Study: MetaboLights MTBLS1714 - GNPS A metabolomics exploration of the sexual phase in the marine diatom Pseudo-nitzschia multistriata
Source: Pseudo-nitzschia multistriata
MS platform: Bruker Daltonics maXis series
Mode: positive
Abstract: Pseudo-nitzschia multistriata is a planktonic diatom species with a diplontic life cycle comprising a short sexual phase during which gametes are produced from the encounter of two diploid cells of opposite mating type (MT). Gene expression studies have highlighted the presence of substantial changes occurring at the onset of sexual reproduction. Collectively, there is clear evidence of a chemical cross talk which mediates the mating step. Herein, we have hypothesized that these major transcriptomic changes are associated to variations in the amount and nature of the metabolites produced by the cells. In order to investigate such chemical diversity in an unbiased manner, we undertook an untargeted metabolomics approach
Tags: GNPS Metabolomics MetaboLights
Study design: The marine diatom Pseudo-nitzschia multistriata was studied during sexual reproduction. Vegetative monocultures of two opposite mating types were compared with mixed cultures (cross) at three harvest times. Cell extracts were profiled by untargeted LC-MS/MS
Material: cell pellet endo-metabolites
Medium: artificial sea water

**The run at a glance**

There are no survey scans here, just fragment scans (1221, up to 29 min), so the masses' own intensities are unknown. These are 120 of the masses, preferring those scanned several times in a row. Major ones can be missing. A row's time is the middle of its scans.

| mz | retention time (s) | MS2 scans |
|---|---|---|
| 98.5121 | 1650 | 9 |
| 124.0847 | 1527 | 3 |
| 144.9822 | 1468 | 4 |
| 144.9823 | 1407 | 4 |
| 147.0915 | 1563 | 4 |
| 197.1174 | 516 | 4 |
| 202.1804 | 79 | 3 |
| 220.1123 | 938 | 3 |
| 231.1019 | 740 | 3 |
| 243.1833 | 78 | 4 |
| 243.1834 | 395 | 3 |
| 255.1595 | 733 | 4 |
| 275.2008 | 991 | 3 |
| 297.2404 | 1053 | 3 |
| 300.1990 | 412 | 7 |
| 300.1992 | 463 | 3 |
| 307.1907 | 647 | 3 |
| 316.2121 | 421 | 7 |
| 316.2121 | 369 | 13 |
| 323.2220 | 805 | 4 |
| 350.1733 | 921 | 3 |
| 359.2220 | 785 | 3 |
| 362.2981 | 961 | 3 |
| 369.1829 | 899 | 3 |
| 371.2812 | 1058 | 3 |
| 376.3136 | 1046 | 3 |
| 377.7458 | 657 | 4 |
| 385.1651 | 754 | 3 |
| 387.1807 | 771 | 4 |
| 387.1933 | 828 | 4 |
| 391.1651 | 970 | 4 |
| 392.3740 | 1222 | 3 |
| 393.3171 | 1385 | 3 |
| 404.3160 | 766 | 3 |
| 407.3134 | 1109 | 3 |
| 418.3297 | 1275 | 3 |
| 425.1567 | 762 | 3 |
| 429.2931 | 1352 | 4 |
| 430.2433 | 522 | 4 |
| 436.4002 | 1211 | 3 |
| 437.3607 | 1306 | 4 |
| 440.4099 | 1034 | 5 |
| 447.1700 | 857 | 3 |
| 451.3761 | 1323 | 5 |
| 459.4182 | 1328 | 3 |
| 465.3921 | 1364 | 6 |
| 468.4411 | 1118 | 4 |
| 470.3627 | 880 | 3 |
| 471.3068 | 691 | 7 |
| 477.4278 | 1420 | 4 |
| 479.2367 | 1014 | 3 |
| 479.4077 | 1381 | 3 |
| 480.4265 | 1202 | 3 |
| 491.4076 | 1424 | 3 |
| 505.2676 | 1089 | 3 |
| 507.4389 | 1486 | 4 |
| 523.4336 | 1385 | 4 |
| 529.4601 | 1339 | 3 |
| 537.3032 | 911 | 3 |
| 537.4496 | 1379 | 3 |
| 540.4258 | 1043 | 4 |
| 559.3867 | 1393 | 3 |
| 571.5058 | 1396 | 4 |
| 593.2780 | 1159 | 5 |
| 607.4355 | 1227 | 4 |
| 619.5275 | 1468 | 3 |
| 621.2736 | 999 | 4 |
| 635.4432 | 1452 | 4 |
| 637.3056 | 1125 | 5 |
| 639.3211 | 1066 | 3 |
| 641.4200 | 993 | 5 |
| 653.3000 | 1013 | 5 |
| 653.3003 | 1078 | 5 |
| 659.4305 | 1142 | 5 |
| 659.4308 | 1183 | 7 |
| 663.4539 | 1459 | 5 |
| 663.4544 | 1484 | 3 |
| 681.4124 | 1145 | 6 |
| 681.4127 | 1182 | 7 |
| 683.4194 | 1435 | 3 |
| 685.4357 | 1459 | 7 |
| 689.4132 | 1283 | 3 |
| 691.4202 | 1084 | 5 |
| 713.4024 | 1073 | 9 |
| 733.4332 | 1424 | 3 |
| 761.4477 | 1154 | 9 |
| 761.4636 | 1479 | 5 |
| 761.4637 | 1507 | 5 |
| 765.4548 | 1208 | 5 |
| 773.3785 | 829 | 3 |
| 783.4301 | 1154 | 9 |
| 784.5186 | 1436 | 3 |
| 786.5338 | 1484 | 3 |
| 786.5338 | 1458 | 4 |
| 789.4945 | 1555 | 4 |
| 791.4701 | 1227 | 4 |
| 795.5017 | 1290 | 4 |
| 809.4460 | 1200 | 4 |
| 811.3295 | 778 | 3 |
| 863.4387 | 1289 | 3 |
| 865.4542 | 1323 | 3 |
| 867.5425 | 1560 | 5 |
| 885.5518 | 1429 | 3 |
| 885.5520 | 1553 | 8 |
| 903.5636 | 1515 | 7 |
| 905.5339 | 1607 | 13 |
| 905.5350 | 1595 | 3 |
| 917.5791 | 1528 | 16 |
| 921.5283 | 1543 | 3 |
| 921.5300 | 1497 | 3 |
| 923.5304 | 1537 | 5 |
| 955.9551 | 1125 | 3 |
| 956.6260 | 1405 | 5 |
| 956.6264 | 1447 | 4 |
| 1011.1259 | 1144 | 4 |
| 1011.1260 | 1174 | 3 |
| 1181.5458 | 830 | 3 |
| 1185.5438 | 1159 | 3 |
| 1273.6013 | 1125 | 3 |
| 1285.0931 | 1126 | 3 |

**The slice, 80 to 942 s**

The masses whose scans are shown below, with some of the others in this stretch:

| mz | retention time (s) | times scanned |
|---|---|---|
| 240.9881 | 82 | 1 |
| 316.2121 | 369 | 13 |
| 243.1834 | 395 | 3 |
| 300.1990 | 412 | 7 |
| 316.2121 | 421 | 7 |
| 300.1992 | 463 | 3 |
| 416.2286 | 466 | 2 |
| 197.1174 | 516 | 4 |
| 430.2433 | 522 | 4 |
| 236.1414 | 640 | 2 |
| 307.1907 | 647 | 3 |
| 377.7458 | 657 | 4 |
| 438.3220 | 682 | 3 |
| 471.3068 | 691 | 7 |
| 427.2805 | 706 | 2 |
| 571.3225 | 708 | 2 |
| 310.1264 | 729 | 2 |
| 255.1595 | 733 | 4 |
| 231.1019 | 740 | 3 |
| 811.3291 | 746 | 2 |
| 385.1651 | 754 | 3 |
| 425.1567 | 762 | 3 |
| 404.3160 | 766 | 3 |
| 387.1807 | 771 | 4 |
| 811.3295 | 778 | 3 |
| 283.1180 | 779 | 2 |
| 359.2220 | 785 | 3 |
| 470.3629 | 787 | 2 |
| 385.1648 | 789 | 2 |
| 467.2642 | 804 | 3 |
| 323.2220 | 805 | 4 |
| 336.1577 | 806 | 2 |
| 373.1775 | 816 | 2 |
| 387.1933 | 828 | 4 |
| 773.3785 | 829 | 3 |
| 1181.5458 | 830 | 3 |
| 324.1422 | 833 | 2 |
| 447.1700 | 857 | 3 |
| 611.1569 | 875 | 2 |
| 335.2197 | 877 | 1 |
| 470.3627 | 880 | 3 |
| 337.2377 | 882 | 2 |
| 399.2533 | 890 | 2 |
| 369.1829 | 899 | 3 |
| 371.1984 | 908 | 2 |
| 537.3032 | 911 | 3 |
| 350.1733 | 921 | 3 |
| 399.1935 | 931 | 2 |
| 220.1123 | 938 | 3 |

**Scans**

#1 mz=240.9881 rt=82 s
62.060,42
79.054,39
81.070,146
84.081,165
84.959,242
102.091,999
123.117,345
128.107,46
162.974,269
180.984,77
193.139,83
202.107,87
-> No confident formula. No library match.

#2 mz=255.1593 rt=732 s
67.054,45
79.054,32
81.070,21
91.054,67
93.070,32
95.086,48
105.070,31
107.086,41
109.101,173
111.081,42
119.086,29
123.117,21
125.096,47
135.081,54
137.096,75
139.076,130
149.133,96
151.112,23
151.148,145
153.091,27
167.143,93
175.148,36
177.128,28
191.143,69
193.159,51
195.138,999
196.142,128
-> Composition C14H23O4+; not identified further. Confidence 0.99.
Assigned peaks: 67.054 C5H7+ (C9H16O4 lost); 91.054 C7H7+ (C7H16O4 lost); 95.086 C7H11+ (C7H12O4 lost); 107.086 C8H11+ (C6H12O4 lost); 109.101 C8H13+ (C6H10O4 lost); 111.081 C7H11O+ (C7H12O3 lost); 125.096 C8H13O+ (C6H10O3 lost); 135.081 C9H11O+ (C5H12O3 lost); 137.096 C9H13O+ (C5H10O3 lost); 139.076 C8H11O2+ (C6H12O2 lost); 149.133 C11H17+ (C3H6O4 lost); 151.148 C11H19+ (C3H4O4 lost); 167.143 C11H19O+ (C3H4O3 lost); 191.143 C13H19O+ (CH2O2 + H2O lost); 193.159 C13H21O+ (CH2O3 lost); 195.138 C12H19O2+ (C2H4O2 lost)

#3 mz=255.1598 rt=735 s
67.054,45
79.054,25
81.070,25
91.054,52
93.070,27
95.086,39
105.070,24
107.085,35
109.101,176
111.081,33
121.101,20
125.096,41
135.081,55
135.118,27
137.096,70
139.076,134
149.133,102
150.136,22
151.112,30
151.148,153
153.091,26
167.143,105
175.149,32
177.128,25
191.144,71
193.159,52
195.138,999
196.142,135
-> Composition C14H23O4+; not identified further. Confidence 0.99.
Assigned peaks: 67.054 C5H7+ (C9H16O4 lost); 91.054 C7H7+ (C7H16O4 lost); 109.101 C8H13+ (C6H10O4 lost); 125.096 C8H13O+ (C6H10O3 lost); 135.081 C9H11O+ (C5H12O3 lost); 137.096 C9H13O+ (C5H10O3 lost); 139.076 C8H11O2+ (C6H12O2 lost); 149.133 C11H17+ (C3H6O4 lost); 151.148 C11H19+ (C3H4O4 lost); 167.143 C11H19O+ (C3H4O3 lost); 191.144 C13H19O+ (CH2O2 + H2O lost); 193.159 C13H21O+ (CH2O3 lost); 195.138 C12H19O2+ (C2H4O2 lost)

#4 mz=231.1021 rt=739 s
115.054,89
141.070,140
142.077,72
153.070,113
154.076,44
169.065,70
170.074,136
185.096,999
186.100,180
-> Likely formula C14H14O3 ([M+H]+, ion C14H15O3+). Confidence 1.00. Likely class: Naphthalenes.
Assigned peaks: 115.054 C9H7+ (C5H8O3 lost); 141.070 C11H9+ (C3H6O3 lost); 153.070 C12H9+ (C2H6O3 lost); 169.065 C12H9O+ (C2H6O2 lost); 185.096 C13H13O+ (CH2O2 lost)

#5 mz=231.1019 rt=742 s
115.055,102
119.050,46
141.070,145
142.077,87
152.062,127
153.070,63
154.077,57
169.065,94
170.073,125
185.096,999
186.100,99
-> Likely formula C14H14O3 ([M+H]+, ion C14H15O3+). Confidence 1.00.
Assigned peaks: 115.055 C9H7+ (C5H8O3 lost); 119.050 C8H7O+ (C6H8O2 lost); 141.070 C11H9+ (C3H6O3 lost); 152.062 C12H8+•; 153.070 C12H9+ (C2H6O3 lost); 169.065 C12H9O+ (C2H6O2 lost); 170.073 C12H10O+•; 185.096 C13H13O+ (CH2O2 lost)

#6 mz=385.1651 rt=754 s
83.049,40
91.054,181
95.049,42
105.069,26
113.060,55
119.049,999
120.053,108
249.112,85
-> Likely formula C22H24O6 ([M+H]+, ion C22H25O6+). Confidence 0.93.
Assigned peaks: 91.054 C7H7+; 95.049 C6H7O+; 113.060 C6H9O2+; 119.049 C8H7O+; 249.112 C14H17O4+ (C8H8O2 lost)

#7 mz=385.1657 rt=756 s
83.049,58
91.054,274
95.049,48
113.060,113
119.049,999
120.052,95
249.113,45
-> Likely formula C22H24O6 ([M+H]+, ion C22H25O6+). Confidence 0.92.
Assigned peaks: 83.049 C5H7O+; 91.054 C7H7+; 95.049 C6H7O+; 113.060 C6H9O2+; 119.049 C8H7O+; 249.113 C14H17O4+ (C8H8O2 lost)

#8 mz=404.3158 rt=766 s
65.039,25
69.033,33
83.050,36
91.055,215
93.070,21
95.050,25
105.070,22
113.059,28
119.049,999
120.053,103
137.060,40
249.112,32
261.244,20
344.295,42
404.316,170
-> Composition C25H42NO3+; not identified further. Confidence 0.99.
Assigned peaks: 91.055 C7H7+; 119.049 C8H7O+; 344.295 C23H38NO+ (C2H4O2 lost); 404.316 C25H42NO3+ precursor

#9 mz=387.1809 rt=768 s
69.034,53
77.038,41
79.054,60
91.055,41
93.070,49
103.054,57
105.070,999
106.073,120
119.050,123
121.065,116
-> Composition C22H27O6+; not identified further. Confidence 0.99.
Assigned peaks: 69.034 C4H5O+; 77.038 C6H5+; 79.054 C6H7+; 91.055 C7H7+; 93.070 C7H9+; 103.054 C8H7+; 105.070 C8H9+; 119.050 C8H7O+; 121.065 C8H9O+

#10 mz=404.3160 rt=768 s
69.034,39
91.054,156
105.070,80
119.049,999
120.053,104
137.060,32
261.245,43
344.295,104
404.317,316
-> Composition C25H42NO3+; not identified further. Confidence 0.99.
Assigned peaks: 91.054 C7H7+; 105.070 C8H9+; 119.049 C8H7O+; 344.295 C23H38NO+ (C2H4O2 lost); 404.317 C25H42NO3+ precursor

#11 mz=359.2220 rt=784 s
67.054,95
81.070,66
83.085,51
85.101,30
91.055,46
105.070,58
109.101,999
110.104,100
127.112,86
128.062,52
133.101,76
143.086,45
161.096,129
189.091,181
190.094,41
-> Composition C22H31O4+; not identified further. Confidence 1.00.
Assigned peaks: 67.054 C5H7+; 81.070 C6H9+; 83.085 C6H11+; 91.055 C7H7+; 105.070 C8H9+; 109.101 C8H13+; 127.112 C8H15O+; 133.101 C10H13+; 143.086 C11H11+; 161.096 C11H13O+ (C11H18O3 lost); 189.091 C12H13O2+ (C10H18O2 lost)

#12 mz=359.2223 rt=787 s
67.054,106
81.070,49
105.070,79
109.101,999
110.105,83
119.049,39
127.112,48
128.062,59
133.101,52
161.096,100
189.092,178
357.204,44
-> Composition C22H31O4+; not identified further. Confidence 1.00.
Assigned peaks: 67.054 C5H7+; 81.070 C6H9+; 105.070 C8H9+; 109.101 C8H13+; 127.112 C8H15O+; 133.101 C10H13+; 161.096 C11H13O+ (C11H18O3 lost); 189.092 C12H13O2+ (C10H18O2 lost)

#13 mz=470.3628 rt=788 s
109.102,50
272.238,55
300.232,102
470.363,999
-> Composition C30H48NO3+; not identified further. Confidence 0.96.
Assigned peaks: 109.102 C8H13+; 272.238 C19H30N+ (C11H18O3 lost); 300.232 C20H30NO+ (C10H18O2 lost); 470.363 C30H48NO3+ precursor

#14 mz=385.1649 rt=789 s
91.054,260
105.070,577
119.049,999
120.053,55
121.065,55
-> Best ion formula, uncertain: C22H25O6+. Confidence 0.60.
Assigned peaks: 91.054 C7H7+; 105.070 C8H9+; 119.049 C8H7O+; 121.065 C8H9O+

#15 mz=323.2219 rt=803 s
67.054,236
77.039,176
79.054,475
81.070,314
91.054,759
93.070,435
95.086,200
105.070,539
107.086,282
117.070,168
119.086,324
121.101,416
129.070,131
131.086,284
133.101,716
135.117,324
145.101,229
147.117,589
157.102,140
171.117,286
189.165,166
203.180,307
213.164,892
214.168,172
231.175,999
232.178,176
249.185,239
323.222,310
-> Composition C19H31O4+; not identified further. Confidence 1.00.
Assigned peaks: 67.054 C5H7+; 77.039 C6H5+; 79.054 C6H7+; 81.070 C6H9+; 91.054 C7H7+; 93.070 C7H9+; 95.086 C7H11+; 105.070 C8H9+; 107.086 C8H11+; 117.070 C9H9+; 119.086 C9H11+; 121.101 C9H13+; 129.070 C10H9+; 131.086 C10H11+ (C9H20O4 lost); 133.101 C10H13+ (C9H18O4 lost); 135.117 C10H15+ (C9H16O4 lost); 145.101 C11H13+ (C8H18O4 lost); 147.117 C11H15+ (C8H16O4 lost); 157.102 C12H13+; 171.117 C13H15+; 203.180 C15H23+ (C4H8O4 lost); 213.164 C16H21+; 231.175 C16H23O+ (C3H8O3 lost); 249.185 C16H25O2+ (C3H6O2 lost); 323.222 C19H31O4+ precursor

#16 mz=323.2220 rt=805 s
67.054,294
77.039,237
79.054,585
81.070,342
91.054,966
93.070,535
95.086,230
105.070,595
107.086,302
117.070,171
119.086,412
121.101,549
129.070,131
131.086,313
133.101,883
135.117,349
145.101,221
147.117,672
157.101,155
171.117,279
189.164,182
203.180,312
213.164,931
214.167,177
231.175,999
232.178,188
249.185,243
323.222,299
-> Composition C19H31O4+; not identified further. Confidence 1.00.
Assigned peaks: 67.054 C5H7+; 77.039 C6H5+; 79.054 C6H7+; 81.070 C6H9+; 91.054 C7H7+; 93.070 C7H9+; 95.086 C7H11+; 105.070 C8H9+; 107.086 C8H11+; 117.070 C9H9+; 119.086 C9H11+; 121.101 C9H13+; 129.070 C10H9+; 131.086 C10H11+ (C9H20O4 lost); 133.101 C10H13+ (C9H18O4 lost); 135.117 C10H15+ (C9H16O4 lost); 145.101 C11H13+ (C8H18O4 lost); 147.117 C11H15+ (C8H16O4 lost); 157.101 C12H13+; 171.117 C13H15+; 189.164 C14H21+ (C5H10O4 lost); 203.180 C15H23+ (C4H8O4 lost); 213.164 C16H21+; 231.175 C16H23O+ (C3H8O3 lost); 249.185 C16H25O2+ (C3H6O2 lost); 323.222 C19H31O4+ precursor

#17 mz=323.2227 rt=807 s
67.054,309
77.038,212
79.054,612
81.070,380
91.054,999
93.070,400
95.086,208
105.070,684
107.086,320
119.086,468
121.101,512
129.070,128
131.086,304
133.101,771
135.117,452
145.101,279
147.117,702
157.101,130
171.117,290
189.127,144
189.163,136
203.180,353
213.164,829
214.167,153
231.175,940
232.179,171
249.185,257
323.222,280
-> Composition C19H31O4+; not identified further. Confidence 1.00.
Assigned peaks: 67.054 C5H7+; 77.038 C6H5+; 79.054 C6H7+; 81.070 C6H9+; 91.054 C7H7+; 93.070 C7H9+; 95.086 C7H11+; 105.070 C8H9+; 107.086 C8H11+; 119.086 C9H11+; 121.101 C9H13+; 129.070 C10H9+; 131.086 C10H11+ (C9H20O4 lost); 133.101 C10H13+ (C9H18O4 lost); 135.117 C10H15+ (C9H16O4 lost); 145.101 C11H13+ (C8H18O4 lost); 147.117 C11H15+ (C8H16O4 lost); 157.101 C12H13+; 171.117 C13H15+; 189.127 C13H17O+ (C6H14O3 lost); 189.163 C14H21+ (C5H10O4 lost); 203.180 C15H23+ (C4H8O4 lost); 213.164 C16H21+; 231.175 C16H23O+ (C3H8O3 lost); 249.185 C16H25O2+ (C3H6O2 lost); 323.222 C19H31O4+ precursor

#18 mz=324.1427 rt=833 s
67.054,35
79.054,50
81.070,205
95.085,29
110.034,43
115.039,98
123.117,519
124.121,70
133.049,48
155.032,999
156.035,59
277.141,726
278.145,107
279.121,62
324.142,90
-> Likely formula C14H23NO6 ([M+Na]+, ion C14H23NNaO6+). Confidence 0.97.
Assigned peaks: 79.054 C6H7+; 81.070 C6H9+; 115.039 C5H7O3+; 123.117 C9H15+; 133.049 C5H9O4+ (C9H14NNaO2 lost); 155.032 C5H8NaO4+ (C9H15NO2 lost); 279.121 C13H20NaO5+ (CH3NO lost); 324.142 C14H23NNaO6+ precursor

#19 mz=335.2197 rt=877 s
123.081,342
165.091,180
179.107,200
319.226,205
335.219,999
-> Best ion formula, uncertain: C18H32NaO4+. Confidence 0.82.
Assigned peaks: 123.081 C8H11O+; 165.091 C10H13O2+; 179.107 C11H15O2+; 335.219 C18H32NaO4+ precursor

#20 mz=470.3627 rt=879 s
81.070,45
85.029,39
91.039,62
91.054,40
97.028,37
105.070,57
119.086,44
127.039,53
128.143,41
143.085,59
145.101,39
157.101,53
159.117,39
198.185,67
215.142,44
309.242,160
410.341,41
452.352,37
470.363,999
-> Best ion formula, uncertain: C30H48NO3+. Confidence 0.69.
Assigned peaks: 81.070 C6H9+; 85.029 C4H5O2+; 91.039 C3H7O3+; 91.054 C7H7+; 97.028 C5H5O2+; 105.070 C8H9+; 119.086 C9H11+; 127.039 C6H7O3+; 128.143 C8H18N+; 143.085 C11H11+; 145.101 C11H13+; 157.101 C12H13+; 159.117 C12H15+; 198.185 C12H24NO+; 309.242 C19H33O3+ (C11H15N lost); 410.341 C28H44NO+ (C2H4O2 lost); 452.352 C30H46NO2+ (H2O lost); 470.363 C30H48NO3+ precursor

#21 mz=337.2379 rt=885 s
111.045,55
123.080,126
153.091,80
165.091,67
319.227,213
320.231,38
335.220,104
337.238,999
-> Likely formula C20H32O4 ([M+H]+, ion C20H33O4+). Confidence 0.97.
Assigned peaks: 111.045 C6H7O2+; 123.080 C8H11O+; 153.091 C9H13O2+ (C11H20O2 lost); 165.091 C10H13O2+ (C10H20O2 lost); 319.227 C20H31O3+ (H2O lost); 337.238 C20H33O4+ precursor

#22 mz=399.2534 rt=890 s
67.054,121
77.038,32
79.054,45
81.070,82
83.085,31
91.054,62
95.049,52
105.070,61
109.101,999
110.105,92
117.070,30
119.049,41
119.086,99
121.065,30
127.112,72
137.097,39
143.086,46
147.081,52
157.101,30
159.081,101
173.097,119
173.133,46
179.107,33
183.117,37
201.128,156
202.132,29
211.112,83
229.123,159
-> Likely formula C25H34O4 ([M+H]+, ion C25H35O4+). Confidence 0.96.
Assigned peaks: 67.054 C5H7+; 79.054 C6H7+; 81.070 C6H9+; 91.054 C7H7+; 95.049 C6H7O+; 105.070 C8H9+; 109.101 C8H13+; 119.049 C8H7O+; 119.086 C9H11+; 127.112 C8H15O+; 143.086 C11H11+; 147.081 C10H11O+; 159.081 C11H11O+; 173.097 C12H13O+; 173.133 C13H17+; 201.128 C14H17O+ (C11H18O3 lost); 211.112 C15H15O+ (C10H20O3 lost); 229.123 C15H17O2+ (C10H18O2 lost)

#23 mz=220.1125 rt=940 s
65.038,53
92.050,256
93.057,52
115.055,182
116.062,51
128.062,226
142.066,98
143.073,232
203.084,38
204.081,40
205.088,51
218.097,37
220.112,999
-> Composition C16H14N+; not identified further. Confidence 1.00. Likely class: Naphthalenes.
Assigned peaks: 65.038 C5H5+ (C11H9N lost); 92.050 C6H6N+ (C10H8 lost); 93.057 C6H7N+•; 115.055 C9H7+ (C7H7N lost); 116.062 C9H8+•; 128.062 C10H8+•; 142.066 C10H8N+ (C6H6 lost); 143.073 C10H9N+•; 204.081 C15H10N+ (CH4 lost); 220.112 C16H14N+ precursor

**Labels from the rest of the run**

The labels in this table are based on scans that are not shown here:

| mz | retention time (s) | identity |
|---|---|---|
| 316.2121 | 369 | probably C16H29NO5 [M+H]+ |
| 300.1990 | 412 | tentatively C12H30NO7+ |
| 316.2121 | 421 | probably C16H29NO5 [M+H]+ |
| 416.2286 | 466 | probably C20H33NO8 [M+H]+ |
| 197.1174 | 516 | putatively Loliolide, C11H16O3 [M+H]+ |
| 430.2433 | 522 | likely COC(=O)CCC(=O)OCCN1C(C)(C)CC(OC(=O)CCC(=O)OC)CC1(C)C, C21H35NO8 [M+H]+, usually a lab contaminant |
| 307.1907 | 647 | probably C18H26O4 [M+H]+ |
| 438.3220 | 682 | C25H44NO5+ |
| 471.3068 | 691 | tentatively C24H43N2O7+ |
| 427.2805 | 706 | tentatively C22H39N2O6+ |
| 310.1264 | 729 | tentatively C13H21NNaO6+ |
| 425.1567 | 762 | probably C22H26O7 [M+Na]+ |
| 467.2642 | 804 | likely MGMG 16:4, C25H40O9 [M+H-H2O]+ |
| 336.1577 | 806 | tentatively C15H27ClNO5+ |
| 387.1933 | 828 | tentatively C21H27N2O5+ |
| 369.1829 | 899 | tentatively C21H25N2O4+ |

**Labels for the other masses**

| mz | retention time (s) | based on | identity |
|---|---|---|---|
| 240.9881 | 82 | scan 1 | unknown |
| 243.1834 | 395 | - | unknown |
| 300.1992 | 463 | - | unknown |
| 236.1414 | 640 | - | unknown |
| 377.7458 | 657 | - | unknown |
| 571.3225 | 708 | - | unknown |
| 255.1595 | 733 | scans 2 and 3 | C14H23O4+ |
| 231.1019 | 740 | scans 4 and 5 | probably C14H14O3 [M+H]+ |
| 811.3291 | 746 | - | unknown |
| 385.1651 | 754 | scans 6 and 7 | probably C22H24O6 [M+H]+ |
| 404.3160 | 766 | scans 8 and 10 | C25H42NO3+ |
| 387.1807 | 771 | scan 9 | C22H27O6+ |
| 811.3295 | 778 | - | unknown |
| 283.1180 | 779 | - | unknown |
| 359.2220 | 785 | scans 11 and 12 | C22H31O4+ |
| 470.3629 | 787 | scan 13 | C30H48NO3+ |
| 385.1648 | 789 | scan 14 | tentatively C22H25O6+ |
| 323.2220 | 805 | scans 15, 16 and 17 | C19H31O4+ |
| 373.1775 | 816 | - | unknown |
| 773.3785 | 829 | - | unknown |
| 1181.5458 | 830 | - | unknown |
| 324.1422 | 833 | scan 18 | probably C14H23NO6 [M+Na]+ |
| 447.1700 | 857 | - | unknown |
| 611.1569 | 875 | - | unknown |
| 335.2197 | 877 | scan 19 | tentatively C18H32NaO4+ |
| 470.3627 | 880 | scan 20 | tentatively C30H48NO3+ |
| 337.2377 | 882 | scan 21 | probably C20H32O4 [M+H]+ |
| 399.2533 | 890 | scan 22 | probably C25H34O4 [M+H]+ |
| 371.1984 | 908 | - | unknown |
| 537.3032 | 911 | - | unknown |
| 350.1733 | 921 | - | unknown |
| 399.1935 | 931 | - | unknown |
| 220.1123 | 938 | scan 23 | C16H14N+ |